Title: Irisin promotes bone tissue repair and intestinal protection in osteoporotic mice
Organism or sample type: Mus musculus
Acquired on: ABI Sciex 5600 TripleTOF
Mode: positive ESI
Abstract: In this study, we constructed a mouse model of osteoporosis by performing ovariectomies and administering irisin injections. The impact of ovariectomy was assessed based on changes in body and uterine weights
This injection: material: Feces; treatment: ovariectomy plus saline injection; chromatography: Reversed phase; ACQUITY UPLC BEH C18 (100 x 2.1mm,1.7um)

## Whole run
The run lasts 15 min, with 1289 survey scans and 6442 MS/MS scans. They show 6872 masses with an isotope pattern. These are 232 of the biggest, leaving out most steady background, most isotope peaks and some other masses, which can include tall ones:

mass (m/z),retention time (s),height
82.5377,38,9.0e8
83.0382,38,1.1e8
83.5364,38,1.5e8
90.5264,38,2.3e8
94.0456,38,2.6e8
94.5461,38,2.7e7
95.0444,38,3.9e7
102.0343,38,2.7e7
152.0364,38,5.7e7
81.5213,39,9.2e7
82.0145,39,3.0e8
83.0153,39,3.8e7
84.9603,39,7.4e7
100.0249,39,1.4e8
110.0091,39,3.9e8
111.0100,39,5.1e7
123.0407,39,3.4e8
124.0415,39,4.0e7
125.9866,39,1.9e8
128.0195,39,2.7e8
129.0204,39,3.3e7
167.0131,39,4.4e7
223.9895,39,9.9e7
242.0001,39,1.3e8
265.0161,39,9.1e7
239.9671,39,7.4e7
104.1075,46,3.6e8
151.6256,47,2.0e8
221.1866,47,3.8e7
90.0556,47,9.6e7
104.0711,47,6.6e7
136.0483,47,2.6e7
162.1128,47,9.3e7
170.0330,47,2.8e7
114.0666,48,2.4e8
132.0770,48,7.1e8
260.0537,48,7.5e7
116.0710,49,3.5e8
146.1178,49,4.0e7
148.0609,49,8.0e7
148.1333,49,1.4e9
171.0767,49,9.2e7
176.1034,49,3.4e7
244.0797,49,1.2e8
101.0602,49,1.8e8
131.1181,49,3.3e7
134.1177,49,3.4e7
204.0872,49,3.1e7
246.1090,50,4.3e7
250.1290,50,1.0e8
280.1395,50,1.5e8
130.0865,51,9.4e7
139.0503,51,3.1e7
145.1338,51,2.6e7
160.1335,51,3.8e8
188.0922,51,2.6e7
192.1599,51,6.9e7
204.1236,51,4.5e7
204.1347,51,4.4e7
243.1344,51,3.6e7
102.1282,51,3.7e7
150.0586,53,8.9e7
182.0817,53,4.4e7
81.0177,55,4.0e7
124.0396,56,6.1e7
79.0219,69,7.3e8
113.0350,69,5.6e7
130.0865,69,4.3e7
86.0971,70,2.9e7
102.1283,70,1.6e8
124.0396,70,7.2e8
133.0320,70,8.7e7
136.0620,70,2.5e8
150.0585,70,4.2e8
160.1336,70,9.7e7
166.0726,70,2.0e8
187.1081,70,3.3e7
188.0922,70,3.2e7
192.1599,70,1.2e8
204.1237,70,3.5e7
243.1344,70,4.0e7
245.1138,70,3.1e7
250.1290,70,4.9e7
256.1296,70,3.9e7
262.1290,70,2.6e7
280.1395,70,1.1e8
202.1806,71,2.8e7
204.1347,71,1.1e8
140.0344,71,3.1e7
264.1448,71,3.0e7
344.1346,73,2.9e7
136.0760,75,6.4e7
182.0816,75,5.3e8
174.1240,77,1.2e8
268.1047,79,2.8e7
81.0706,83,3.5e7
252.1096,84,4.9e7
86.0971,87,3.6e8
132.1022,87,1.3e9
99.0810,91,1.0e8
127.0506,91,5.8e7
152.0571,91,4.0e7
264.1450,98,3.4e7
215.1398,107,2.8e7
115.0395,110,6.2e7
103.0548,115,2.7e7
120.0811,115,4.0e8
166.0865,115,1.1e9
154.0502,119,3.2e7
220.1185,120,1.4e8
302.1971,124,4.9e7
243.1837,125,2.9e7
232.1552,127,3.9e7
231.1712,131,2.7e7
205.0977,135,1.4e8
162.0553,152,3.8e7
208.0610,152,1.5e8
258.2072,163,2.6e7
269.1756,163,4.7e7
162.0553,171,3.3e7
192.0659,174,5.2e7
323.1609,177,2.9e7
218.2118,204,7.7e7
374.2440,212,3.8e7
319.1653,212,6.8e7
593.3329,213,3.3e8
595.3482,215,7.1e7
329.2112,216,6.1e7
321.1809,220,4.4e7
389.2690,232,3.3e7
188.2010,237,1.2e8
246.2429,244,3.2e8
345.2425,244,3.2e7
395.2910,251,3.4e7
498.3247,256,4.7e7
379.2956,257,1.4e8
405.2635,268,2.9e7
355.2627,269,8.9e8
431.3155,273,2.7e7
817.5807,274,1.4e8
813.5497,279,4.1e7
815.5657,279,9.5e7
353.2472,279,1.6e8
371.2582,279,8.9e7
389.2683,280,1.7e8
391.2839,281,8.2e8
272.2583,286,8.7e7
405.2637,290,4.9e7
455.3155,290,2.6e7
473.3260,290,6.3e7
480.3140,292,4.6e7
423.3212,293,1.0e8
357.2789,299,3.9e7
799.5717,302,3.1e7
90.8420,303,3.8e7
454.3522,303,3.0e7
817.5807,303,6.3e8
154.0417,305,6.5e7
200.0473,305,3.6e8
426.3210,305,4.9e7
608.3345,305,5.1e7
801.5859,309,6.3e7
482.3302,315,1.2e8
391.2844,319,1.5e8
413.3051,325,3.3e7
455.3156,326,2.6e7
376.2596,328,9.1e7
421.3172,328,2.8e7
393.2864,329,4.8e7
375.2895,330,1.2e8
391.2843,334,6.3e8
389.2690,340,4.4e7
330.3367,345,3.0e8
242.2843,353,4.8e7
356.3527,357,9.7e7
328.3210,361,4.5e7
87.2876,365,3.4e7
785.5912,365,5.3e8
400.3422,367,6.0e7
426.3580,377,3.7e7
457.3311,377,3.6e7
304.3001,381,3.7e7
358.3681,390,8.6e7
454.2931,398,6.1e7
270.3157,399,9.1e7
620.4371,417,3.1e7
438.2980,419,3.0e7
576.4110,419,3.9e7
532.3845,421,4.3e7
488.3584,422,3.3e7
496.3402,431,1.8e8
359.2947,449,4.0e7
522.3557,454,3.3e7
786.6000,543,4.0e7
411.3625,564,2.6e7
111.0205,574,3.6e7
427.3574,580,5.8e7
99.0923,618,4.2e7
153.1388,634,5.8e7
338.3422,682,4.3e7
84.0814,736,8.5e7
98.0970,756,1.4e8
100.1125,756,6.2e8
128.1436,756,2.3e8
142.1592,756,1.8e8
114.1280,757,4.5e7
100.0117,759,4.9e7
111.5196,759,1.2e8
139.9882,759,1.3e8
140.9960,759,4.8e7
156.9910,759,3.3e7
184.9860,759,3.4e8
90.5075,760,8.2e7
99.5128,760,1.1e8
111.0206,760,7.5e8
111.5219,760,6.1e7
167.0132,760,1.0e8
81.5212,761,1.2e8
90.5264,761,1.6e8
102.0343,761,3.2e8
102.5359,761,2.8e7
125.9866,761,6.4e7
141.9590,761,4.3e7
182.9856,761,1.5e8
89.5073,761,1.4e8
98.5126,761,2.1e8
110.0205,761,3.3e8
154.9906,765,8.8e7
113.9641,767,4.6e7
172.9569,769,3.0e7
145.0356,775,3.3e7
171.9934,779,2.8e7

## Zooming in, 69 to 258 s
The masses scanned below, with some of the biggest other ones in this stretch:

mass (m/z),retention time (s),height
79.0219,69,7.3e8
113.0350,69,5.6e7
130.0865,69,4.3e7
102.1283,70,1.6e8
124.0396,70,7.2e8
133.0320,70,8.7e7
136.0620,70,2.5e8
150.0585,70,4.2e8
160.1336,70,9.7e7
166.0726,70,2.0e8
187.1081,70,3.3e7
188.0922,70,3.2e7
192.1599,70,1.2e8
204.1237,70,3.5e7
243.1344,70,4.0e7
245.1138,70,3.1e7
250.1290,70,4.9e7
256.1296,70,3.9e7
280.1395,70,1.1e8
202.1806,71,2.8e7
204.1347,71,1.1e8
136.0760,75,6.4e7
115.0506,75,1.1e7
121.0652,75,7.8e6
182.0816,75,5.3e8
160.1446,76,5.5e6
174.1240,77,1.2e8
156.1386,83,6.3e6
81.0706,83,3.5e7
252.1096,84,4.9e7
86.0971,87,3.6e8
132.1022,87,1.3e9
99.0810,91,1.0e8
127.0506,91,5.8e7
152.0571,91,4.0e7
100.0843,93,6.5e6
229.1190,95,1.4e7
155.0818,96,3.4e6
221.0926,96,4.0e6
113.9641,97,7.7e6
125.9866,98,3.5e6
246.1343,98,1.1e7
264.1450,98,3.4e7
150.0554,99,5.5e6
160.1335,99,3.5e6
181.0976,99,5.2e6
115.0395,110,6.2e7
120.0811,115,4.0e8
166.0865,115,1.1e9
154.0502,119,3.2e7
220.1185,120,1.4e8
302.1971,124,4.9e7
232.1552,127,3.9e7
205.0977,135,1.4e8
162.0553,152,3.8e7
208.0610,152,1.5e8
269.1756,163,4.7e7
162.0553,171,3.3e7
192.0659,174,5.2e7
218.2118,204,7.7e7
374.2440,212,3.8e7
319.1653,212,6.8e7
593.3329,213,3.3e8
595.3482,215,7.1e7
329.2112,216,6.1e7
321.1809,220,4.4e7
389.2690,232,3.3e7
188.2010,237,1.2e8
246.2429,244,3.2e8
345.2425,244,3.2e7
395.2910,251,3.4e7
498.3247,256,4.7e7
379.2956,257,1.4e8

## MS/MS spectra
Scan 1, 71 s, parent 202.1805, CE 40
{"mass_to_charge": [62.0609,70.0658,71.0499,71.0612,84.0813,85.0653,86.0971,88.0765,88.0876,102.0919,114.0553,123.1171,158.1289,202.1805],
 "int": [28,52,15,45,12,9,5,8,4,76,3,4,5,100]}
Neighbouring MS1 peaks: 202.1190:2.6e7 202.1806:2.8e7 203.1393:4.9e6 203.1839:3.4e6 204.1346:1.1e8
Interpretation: Ion C11H24NO2+, likely [M+H]+ of C11H23NO2; structure open. (p = 0.80) The spectrum may be mixed.
Assigned peaks:
  m/z 202.1805 C11H24NO2+ precursor
  m/z 123.1171 C9H15+
  m/z 102.0919 C5H12NO+ loss of C6H12O
  m/z 88.0765 C4H10NO+ loss of C7H14O
  m/z 86.0971 C5H12N+ loss of C6H12O2
  m/z 85.0653 C5H9O+ loss of C6H15NO
  m/z 84.0813 C5H10N+ loss of C6H14O2
  m/z 71.0499 C4H7O+ loss of C7H17NO
  m/z 70.0658 C4H8N+ loss of C7H16O2
  m/z 62.0609 C2H8NO+ loss of C9H16O
Ranked candidates for C11H23NO2 [M+H]+:
  4-Hydroxy-1-(2-hydroxyethyl)-2,2,6,6-tetramethylpiperidine, CC1(C)CC(O)CC(C)(C)N1CCO 28%
  1-(2-hydroxyethyl)-2,2,5,5-tetramethylpiperidin-4-ol, CC1(C)CN(CCO)C(C)(C)CC1O 9%
  1-hydroxy-2,2,6-trimethyl-6-propylpiperidin-4-ol, CCCC1(C)CC(O)CC(C)(C)N1O 8%
  1-(1-hydroxyethyl)-2,2,6,6-tetramethylpiperidin-4-ol, CC(O)N1C(C)(C)CC(O)CC1(C)C 7%
  2,2-diethyl-1-hydroxy-6,6-dimethylpiperidin-4-ol, CCC1(CC)CC(O)CC(C)(C)N1O 4%
  none of these 44%

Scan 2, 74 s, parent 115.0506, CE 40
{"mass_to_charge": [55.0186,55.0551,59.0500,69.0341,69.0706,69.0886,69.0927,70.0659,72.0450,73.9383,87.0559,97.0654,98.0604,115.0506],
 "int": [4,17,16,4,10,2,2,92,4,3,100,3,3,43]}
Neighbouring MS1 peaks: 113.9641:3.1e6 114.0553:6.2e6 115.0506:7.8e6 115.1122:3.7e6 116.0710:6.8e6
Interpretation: Ion C4H7N2O2+, likely [M+H]+ of C4H6N2O2; structure open.

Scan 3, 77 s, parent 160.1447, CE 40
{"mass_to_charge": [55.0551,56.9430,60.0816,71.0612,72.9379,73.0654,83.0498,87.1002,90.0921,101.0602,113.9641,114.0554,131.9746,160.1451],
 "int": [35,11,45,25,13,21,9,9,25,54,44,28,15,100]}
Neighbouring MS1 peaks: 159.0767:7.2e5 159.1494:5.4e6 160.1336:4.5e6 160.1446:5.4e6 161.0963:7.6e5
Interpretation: Low-mass fragments fit 90.0921 C4H12NO+, 73.0654 C4H9O+, 71.0612 C3H7N2+, 60.0816 C3H10N+, 55.0551 C4H7+. The spectrum may be mixed.

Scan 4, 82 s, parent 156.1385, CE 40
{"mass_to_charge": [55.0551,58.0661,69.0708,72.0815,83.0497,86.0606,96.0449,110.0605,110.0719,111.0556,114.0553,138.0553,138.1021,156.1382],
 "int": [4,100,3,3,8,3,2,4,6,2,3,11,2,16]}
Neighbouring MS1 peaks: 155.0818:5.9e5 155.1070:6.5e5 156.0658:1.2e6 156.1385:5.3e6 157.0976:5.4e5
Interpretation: Likely Triacetonamine, CC1(C)CC(=O)CC(C)(C)N1 (C9H17NO, [M+H]+). (p = 0.83).
Assigned peaks:
  m/z 156.1382 C9H18NO+ precursor
  m/z 83.0497 C5H7O+ loss of C4H11N
  m/z 58.0661 C3H8N+ loss of C6H10O
  m/z 55.0551 C4H7+ loss of C5H11NO
Ranked candidates for C9H17NO [M+H]+:
  Triacetonamine, CC1(C)CC(=O)CC(C)(C)N1 83%
  none of these 17%

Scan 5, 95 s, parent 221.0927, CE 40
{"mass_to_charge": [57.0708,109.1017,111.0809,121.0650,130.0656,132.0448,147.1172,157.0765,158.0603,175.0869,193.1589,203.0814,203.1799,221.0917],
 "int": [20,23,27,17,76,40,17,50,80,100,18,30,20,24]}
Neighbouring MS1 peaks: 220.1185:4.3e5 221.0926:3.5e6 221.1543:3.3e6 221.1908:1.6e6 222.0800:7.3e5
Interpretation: Ion formula probably C11H13N2O3+. (p = 0.54) The spectrum may be mixed.
Assigned peaks:
  m/z 221.0917 C11H13N2O3+ precursor
  m/z 203.0814 C11H11N2O2+ loss of H2O
  m/z 175.0869 C10H11N2O+ loss of CH2O2
  m/z 158.0603 C10H8NO+ loss of CH5NO2
  m/z 157.0765 C10H9N2+ loss of CH2O2 + H2O
  m/z 132.0448 C8H6NO+ loss of C3H7NO2
  m/z 130.0656 C9H8N+ loss of C2H5NO3
  m/z 121.0650 C8H9O+ loss of C3H4N2O2
  m/z 111.0809 C7H11O+ loss of C4H2N2O2
  m/z 109.1017 C8H13+ loss of C3N2O3
  m/z 57.0708 C4H9+ loss of C7H4N2O3

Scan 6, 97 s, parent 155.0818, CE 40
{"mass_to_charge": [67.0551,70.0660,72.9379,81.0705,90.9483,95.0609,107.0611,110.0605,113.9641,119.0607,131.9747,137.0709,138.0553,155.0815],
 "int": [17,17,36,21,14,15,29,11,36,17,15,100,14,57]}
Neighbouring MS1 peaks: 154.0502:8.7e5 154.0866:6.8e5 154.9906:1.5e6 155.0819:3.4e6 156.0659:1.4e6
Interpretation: Ion formula C7H11N2O2+; adduct and structure open. (p = 1.00).
Assigned peaks:
  m/z 155.0815 C7H11N2O2+ precursor
  m/z 138.0553 C7H8NO2+ loss of NH3
  m/z 137.0709 C7H9N2O+ loss of H2O
  m/z 119.0607 C7H7N2+ loss of 2 H2O
  m/z 110.0605 C6H8NO+ loss of CH3NO
  m/z 107.0611 C6H7N2+ loss of CH4O2
  m/z 95.0609 C5H7N2+ loss of C2H4O2
  m/z 81.0705 C6H9+ loss of CH2N2O2
  m/z 70.0660 C4H8N+ loss of C3H3NO2
  m/z 67.0551 C5H7+ loss of C2H4N2O2

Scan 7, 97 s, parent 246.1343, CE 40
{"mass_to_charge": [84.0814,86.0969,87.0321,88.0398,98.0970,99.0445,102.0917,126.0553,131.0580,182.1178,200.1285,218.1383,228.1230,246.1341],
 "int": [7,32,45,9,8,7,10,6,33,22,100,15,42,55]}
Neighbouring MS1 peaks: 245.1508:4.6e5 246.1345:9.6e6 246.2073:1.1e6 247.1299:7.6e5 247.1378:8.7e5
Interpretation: Ion formula C11H20NO5+; adduct and structure open. (p = 1.00). Class: Carboxylic acids and derivatives.
Assigned peaks:
  m/z 246.1341 C11H20NO5+ precursor
  m/z 228.1230 C11H18NO4+ loss of H2O
  m/z 200.1285 C10H18NO3+ loss of CH2O2
  m/z 182.1178 C10H16NO2+ loss of CH2O2 + H2O
  m/z 126.0553 C6H8NO2+ loss of C5H12O3
  m/z 102.0917 C5H12NO+ loss of C6H8O4
  m/z 99.0445 C5H7O2+ loss of C6H13NO3
  m/z 98.0970 C6H12N+ loss of C5H8O5
  m/z 88.0398 C3H6NO2+ loss of C8H14O3
  m/z 86.0969 C5H12N+ loss of C6H8O5
  m/z 84.0814 C5H10N+ loss of C6H10O5

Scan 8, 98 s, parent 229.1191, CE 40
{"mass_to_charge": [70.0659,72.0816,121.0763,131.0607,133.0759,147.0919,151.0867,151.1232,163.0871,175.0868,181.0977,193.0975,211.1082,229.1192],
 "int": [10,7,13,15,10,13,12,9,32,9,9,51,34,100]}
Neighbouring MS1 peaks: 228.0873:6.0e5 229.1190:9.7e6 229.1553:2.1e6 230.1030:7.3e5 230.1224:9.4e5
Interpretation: Ion C10H17N2O4+, likely [M+H]+ of C10H16N2O4; structure open. (p = 0.97). Class: Diazines.
Assigned peaks:
  m/z 229.1192 C10H17N2O4+ precursor
  m/z 211.1082 C10H15N2O3+ loss of H2O
  m/z 193.0975 C10H13N2O2+ loss of 2 H2O
  m/z 181.0977 C9H13N2O2+ loss of CH4O2
  m/z 175.0868 C10H11N2O+ loss of 3 H2O
  m/z 163.0871 C9H11N2O+
  m/z 151.1232 C9H15N2+ loss of CH2O4
  m/z 151.0867 C8H11N2O+ loss of C2H6O3
  m/z 147.0919 C9H11N2+
  m/z 133.0759 C8H9N2+
  m/z 131.0607 C8H7N2+
  m/z 121.0763 C7H9N2+ loss of C3H8O4
  m/z 72.0816 C4H10N+ loss of C6H7NO4
  m/z 70.0659 C4H8N+ loss of C6H9NO4

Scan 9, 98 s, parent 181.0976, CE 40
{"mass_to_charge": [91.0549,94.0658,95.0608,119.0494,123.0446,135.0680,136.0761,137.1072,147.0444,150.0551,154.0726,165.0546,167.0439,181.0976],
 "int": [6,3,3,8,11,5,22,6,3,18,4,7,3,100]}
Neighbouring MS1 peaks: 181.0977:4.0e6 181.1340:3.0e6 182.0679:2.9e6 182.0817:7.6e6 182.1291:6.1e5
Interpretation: Ion formula C9H13N2O2+; adduct and structure open. (p = 0.96).
Assigned peaks:
  m/z 181.0976 C9H13N2O2+ precursor
  m/z 150.0551 C8H8NO2+ loss of CH5N
  m/z 137.1072 C8H13N2+ loss of CO2
  m/z 136.0761 C8H10NO+ loss of CH3NO
  m/z 135.0680 C8H9NO+•
  m/z 123.0446 C7H7O2+ loss of C2H6N2
  m/z 119.0494 C8H7O+ loss of CH6N2O
  m/z 95.0608 C5H7N2+ loss of C4H6O2
  m/z 94.0658 C6H8N+ loss of C3H5NO2
  m/z 91.0549 C7H7+ loss of C2H6N2O2

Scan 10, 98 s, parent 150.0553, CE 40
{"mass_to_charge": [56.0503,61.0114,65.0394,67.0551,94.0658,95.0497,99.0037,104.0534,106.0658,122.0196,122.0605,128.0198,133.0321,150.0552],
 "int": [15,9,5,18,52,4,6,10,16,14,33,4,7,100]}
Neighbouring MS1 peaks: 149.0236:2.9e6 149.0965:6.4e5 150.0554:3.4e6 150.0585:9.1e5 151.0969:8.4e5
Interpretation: Ion formula C8H8NO2+; adduct and structure open. May be an in-source fragment. (p = 1.00).
Assigned peaks:
  m/z 150.0552 C8H8NO2+ precursor
  m/z 122.0605 C7H8NO+ loss of CO
  m/z 106.0658 C7H8N+ loss of CO2
  m/z 95.0497 C6H7O+ loss of C2HNO
  m/z 94.0658 C6H8N+ loss of C2O2
  m/z 67.0551 C5H7+ loss of C3HNO2
  m/z 65.0394 C5H5+ loss of C3H3NO2

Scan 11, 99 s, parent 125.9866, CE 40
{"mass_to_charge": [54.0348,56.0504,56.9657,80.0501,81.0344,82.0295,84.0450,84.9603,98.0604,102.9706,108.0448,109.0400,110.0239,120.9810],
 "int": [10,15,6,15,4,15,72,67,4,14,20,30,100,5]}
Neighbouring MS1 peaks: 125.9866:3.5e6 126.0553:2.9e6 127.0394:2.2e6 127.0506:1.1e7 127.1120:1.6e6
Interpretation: No annotation. The spectrum may be mixed.

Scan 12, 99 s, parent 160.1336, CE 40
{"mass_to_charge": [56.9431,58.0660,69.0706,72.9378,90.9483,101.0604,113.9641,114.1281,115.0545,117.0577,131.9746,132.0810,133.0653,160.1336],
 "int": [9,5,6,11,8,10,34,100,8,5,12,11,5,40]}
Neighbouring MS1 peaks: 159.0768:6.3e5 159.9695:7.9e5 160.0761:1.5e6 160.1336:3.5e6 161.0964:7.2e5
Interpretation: Ion formula C8H18NO2+; adduct and structure open. (p = 0.98). Class: Carboxylic acids and derivatives.
Assigned peaks:
  m/z 160.1336 C8H18NO2+ precursor
  m/z 114.1281 C7H16N+ loss of CH2O2
  m/z 101.0604 C5H9O2+ loss of C3H9N
  m/z 69.0706 C5H9+ loss of C3H9NO2
  m/z 58.0660 C3H8N+ loss of C5H10O2

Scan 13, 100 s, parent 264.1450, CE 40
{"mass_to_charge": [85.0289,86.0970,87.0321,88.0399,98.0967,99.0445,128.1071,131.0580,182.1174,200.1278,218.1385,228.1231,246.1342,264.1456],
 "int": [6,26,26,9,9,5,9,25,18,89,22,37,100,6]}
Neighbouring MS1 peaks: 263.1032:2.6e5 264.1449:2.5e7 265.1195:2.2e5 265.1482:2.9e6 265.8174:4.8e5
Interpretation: Ion C11H22NO6+, likely [M+H]+ of C11H21NO6; structure open. (p = 0.98). Class: Carboxylic acids and derivatives.
Assigned peaks:
  m/z 264.1456 C11H22NO6+ precursor
  m/z 246.1342 C11H20NO5+ loss of H2O
  m/z 228.1231 C11H18NO4+ loss of 2 H2O
  m/z 182.1174 C10H16NO2+
  m/z 128.1071 C7H14NO+ loss of C4H8O5
  m/z 99.0445 C5H7O2+ loss of C6H15NO4
  m/z 98.0967 C6H12N+ loss of C5H10O6
  m/z 88.0399 C3H6NO2+ loss of C8H16O4
  m/z 86.0970 C5H12N+ loss of C6H10O6
  m/z 85.0289 C4H5O2+ loss of C7H17NO4
Ranked candidates for C11H21NO6 [M+H]+:
  CC(C)CC(NCC(=O)C(O)C(O)CO)C(=O)O 19%
  CC(C)CC(NCC1(O)OCC(O)C1O)C(=O)O (in silico) 6%
  none of these 75%

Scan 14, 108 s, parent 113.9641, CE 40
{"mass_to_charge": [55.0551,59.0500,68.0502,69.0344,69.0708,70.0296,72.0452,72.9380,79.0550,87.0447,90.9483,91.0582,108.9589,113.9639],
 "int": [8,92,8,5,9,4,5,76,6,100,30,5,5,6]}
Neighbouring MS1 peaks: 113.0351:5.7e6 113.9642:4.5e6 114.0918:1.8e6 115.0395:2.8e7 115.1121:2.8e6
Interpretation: Probably not a sample metabolite as such: iron adduct ion, FeC2H4NO+. A better scan would help confirm this. (p = 0.95) The spectrum may be mixed.

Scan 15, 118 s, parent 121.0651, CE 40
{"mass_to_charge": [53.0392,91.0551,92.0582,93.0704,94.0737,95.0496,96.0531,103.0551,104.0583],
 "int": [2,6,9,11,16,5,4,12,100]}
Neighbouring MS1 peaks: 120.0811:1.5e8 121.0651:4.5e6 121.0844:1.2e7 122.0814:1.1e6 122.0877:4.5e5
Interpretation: Ion formula C8H9O+; adduct and structure open. The spectrum may be mixed.

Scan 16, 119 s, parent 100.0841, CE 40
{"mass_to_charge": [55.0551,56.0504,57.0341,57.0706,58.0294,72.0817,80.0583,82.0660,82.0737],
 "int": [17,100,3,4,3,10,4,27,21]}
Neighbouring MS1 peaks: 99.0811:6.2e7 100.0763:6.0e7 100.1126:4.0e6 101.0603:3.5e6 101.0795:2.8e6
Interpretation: Ion formula probably C6H11O+. The selected precursor is its M+1 isotope peak. The spectrum may be mixed.

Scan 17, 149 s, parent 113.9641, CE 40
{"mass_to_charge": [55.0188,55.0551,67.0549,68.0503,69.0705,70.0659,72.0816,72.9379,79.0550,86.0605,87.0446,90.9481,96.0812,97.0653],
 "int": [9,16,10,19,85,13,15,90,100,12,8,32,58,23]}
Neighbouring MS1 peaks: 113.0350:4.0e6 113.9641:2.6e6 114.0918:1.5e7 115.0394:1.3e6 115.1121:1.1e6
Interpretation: Probably not a sample metabolite as such: iron adduct ion, FeC2H4NO+. (p = 0.97) The spectrum may be mixed.

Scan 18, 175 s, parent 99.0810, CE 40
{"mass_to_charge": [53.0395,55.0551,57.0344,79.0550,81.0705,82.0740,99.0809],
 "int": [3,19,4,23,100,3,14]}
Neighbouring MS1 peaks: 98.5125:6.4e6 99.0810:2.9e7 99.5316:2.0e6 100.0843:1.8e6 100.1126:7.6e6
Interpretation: Ion C6H11O+, likely [M+H]+ of C6H10O; structure open. (p = 0.79).
Assigned peaks:
  m/z 99.0809 C6H11O+ precursor
  m/z 81.0705 C6H9+ loss of H2O
  m/z 55.0551 C4H7+ loss of C2H4O
Ranked candidates for C6H10O [M+H]+:
  Cyclohexanone, O=C1CCCCC1 18%
  3-methylcyclopentanone, CC1CCC(=O)C1 8%
  4-hexen-3-one, CC=CC(=O)CC 7%
  none of these 67%

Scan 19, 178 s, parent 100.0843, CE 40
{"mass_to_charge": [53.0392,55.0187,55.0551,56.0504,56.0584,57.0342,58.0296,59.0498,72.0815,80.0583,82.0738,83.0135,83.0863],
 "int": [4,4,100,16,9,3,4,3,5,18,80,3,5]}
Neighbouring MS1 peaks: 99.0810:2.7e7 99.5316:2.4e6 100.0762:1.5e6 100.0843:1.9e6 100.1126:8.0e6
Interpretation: Ion formula probably C6H11O+. The selected precursor is its M+1 isotope peak. The spectrum may be mixed.

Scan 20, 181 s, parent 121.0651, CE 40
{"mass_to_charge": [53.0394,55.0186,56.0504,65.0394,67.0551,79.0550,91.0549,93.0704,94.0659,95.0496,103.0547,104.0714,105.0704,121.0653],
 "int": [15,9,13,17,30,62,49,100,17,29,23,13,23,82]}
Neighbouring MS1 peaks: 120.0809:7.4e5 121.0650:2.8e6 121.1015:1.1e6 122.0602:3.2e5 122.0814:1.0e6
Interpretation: Ion formula C8H9O+; adduct and structure open. (p = 0.99).
Assigned peaks:
  m/z 121.0653 C8H9O+ precursor
  m/z 103.0547 C8H7+ loss of H2O
  m/z 95.0496 C6H7O+ loss of C2H2
  m/z 93.0704 C7H9+ loss of CO
  m/z 91.0549 C7H7+ loss of CH2O
  m/z 79.0550 C6H7+ loss of C2H2O
  m/z 67.0551 C5H7+ loss of C3H2O
  m/z 65.0394 C5H5+ loss of C3H4O
  m/z 55.0186 C3H3O+ loss of C5H6
  m/z 53.0394 C4H5+ loss of C4H4O

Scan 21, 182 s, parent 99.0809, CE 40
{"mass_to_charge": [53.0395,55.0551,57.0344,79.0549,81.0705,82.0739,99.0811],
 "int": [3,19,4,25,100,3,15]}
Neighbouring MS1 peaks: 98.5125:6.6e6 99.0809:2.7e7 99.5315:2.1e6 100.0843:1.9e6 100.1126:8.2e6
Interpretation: Ion formula C6H11O+; adduct and structure open. (p = 1.00).
Assigned peaks:
  m/z 99.0811 C6H11O+ precursor
  m/z 81.0705 C6H9+ loss of H2O
  m/z 57.0344 C3H5O+ loss of C3H6
  m/z 55.0551 C4H7+ loss of C2H4O

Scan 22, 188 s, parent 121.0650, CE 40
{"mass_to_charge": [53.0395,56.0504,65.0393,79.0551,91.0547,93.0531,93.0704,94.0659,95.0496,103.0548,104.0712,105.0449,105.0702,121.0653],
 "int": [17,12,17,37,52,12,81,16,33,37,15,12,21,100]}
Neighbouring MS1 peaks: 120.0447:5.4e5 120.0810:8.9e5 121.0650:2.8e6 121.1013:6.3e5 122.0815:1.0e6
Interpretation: Ion formula C8H9O+; adduct and structure open. (p = 1.00). Class: Benzene and substituted derivatives.
Assigned peaks:
  m/z 121.0653 C8H9O+ precursor
  m/z 103.0548 C8H7+ loss of H2O
  m/z 95.0496 C6H7O+ loss of C2H2
  m/z 93.0704 C7H9+ loss of CO
  m/z 91.0547 C7H7+ loss of CH2O
  m/z 79.0551 C6H7+ loss of C2H2O
  m/z 65.0393 C5H5+ loss of C3H4O
  m/z 53.0395 C4H5+ loss of C4H4O

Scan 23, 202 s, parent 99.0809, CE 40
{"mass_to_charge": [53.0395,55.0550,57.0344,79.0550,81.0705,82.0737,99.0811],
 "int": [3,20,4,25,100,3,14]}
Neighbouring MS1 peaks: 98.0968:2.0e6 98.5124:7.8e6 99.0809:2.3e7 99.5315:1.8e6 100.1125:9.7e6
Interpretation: Ion C6H11O+, likely [M+H]+ of C6H10O; structure open. (p = 0.79).
Assigned peaks:
  m/z 99.0811 C6H11O+ precursor
  m/z 81.0705 C6H9+ loss of H2O
  m/z 55.0550 C4H7+ loss of C2H4O
Ranked candidates for C6H10O [M+H]+:
  Cyclohexanone, O=C1CCCCC1 18%
  3-methylcyclopentanone, CC1CCC(=O)C1 8%
  4-hexen-3-one, CC=CC(=O)CC 7%
  none of these 67%

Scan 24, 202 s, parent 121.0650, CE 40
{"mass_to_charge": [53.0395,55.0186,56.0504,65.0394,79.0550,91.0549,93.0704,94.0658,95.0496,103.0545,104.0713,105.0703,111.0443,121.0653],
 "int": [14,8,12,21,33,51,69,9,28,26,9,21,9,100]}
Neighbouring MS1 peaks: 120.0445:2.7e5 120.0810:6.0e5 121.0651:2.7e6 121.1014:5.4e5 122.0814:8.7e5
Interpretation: Ion formula C8H9O+; adduct and structure open. (p = 1.00). Class: Benzene and substituted derivatives.
Assigned peaks:
  m/z 121.0653 C8H9O+ precursor
  m/z 103.0545 C8H7+ loss of H2O
  m/z 95.0496 C6H7O+ loss of C2H2
  m/z 93.0704 C7H9+ loss of CO
  m/z 91.0549 C7H7+ loss of CH2O
  m/z 79.0550 C6H7+ loss of C2H2O
  m/z 65.0394 C5H5+ loss of C3H4O
  m/z 55.0186 C3H3O+ loss of C5H6
  m/z 53.0395 C4H5+ loss of C4H4O

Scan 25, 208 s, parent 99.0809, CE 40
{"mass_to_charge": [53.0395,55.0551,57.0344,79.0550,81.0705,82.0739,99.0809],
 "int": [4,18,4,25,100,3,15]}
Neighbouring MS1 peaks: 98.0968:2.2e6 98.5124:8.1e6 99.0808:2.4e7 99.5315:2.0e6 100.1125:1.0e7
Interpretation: Ion formula C6H11O+; adduct and structure open. (p = 1.00).
Assigned peaks:
  m/z 99.0809 C6H11O+ precursor
  m/z 81.0705 C6H9+ loss of H2O
  m/z 55.0551 C4H7+ loss of C2H4O

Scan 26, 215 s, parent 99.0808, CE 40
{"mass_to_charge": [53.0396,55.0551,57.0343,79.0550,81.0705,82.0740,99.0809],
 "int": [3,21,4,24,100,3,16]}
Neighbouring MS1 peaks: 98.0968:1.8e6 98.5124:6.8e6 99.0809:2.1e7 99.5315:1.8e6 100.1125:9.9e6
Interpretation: Ion formula C6H11O+; adduct and structure open. (p = 1.00).
Assigned peaks:
  m/z 99.0809 C6H11O+ precursor
  m/z 81.0705 C6H9+ loss of H2O
  m/z 55.0551 C4H7+ loss of C2H4O

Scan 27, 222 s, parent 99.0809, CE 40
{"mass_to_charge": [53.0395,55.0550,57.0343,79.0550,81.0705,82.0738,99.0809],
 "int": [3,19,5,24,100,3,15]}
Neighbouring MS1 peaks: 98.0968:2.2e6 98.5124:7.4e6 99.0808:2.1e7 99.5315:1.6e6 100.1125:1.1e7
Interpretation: Ion formula C6H11O+; adduct and structure open. (p = 1.00).
Assigned peaks:
  m/z 99.0809 C6H11O+ precursor
  m/z 81.0705 C6H9+ loss of H2O
  m/z 57.0343 C3H5O+ loss of C3H6
  m/z 55.0550 C4H7+ loss of C2H4O

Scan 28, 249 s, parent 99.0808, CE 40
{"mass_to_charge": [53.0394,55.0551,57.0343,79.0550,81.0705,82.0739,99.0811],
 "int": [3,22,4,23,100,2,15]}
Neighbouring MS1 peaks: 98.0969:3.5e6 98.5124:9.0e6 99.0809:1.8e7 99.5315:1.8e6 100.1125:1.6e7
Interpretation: Ion formula C6H11O+; adduct and structure open. (p = 1.00).
Assigned peaks:
  m/z 99.0811 C6H11O+ precursor
  m/z 81.0705 C6H9+ loss of H2O
  m/z 57.0343 C3H5O+ loss of C3H6
  m/z 55.0551 C4H7+ loss of C2H4O

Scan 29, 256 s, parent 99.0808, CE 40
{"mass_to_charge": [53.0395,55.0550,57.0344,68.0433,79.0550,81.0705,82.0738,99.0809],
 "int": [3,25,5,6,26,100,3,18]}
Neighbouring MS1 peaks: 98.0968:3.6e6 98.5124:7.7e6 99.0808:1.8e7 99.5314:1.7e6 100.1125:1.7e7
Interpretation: Ion formula C6H11O+; adduct and structure open. (p = 1.00).
Assigned peaks:
  m/z 99.0809 C6H11O+ precursor
  m/z 81.0705 C6H9+ loss of H2O
  m/z 57.0344 C3H5O+ loss of C3H6
  m/z 55.0550 C4H7+ loss of C2H4O

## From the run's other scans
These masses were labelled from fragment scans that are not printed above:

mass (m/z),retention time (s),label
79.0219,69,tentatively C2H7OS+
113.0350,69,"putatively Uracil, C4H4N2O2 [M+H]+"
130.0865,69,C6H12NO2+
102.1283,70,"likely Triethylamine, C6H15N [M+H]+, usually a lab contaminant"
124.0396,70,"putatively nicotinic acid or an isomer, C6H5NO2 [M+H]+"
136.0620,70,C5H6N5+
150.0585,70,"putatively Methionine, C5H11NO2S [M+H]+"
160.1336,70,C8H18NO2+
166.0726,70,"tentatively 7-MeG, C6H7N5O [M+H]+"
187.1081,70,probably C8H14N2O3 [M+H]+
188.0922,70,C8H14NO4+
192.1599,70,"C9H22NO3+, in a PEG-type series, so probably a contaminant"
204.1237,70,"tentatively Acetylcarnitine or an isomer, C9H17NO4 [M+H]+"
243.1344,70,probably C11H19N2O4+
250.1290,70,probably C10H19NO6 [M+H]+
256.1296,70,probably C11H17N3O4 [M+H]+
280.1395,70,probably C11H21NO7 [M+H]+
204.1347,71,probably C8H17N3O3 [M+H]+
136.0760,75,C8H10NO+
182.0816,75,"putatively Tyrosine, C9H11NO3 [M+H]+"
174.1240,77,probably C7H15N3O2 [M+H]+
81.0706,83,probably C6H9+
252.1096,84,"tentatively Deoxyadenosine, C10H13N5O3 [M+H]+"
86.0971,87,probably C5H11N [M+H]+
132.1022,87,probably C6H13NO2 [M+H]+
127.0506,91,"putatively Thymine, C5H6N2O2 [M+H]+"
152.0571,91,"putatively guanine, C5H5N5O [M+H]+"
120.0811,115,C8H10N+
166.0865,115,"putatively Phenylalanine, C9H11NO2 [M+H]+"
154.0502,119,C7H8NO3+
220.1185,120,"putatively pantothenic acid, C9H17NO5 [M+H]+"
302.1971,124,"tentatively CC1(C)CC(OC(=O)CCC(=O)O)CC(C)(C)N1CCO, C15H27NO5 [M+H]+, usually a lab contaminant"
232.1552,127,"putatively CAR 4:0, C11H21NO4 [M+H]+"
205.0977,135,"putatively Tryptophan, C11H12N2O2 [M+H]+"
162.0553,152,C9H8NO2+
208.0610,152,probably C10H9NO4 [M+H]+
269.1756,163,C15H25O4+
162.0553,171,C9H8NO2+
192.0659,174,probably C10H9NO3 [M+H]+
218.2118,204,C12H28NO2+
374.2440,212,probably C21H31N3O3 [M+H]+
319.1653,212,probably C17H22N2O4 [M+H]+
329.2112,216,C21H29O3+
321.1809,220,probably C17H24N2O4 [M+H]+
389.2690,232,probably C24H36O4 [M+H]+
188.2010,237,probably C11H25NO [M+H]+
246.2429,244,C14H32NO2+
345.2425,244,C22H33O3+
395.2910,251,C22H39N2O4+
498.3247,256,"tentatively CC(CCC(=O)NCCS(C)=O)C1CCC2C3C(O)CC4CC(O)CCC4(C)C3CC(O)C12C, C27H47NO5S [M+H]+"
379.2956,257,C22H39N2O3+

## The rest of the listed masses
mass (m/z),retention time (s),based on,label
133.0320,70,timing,probably [M+H-NH3]+ of the molecule that gives 150.0585 (putatively Methionine)
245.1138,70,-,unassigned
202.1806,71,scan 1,probably C11H23NO2 [M+H]+ (the spectrum may be mixed)
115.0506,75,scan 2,probably C4H6N2O2 [M+H]+
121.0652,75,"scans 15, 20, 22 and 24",probably C8H9O+ (the spectrum may be mixed)
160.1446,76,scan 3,unassigned
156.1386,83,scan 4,"likely Triacetonamine, C9H17NO [M+H]+, usually a lab contaminant"
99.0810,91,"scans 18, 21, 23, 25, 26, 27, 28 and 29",probably C6H10O [M+H]+
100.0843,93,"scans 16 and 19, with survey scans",probably an isotope peak of 99.0810
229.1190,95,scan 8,probably C10H16N2O4 [M+H]+
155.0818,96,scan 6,C7H11N2O2+
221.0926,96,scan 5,tentatively C11H13N2O3+ (the spectrum may be mixed)
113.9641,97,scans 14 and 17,probably an iron adduct ion
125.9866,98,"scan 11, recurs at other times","unassigned (perhaps background, or a peak's tail)"
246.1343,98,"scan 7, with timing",probably [M+H-H2O]+ of the molecule that gives 264.1450 (C11H21NO6)
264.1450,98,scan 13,probably C11H21NO6 [M+H]+
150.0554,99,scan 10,C8H8NO2+
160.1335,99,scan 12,C8H18NO2+
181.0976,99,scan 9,C9H13N2O2+
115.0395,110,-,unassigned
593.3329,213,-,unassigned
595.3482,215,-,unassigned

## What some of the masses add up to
- At 70 s, 2 masses probably come from one molecule, putatively Methionine (C5H11NO2S): 150.0585 [M+H]+ and 133.0320 [M+H-NH3]+.
- At 98 s, 2 masses probably come from one molecule, C11H21NO6: 264.1450 [M+H]+ and 246.1343 [M+H-H2O]+.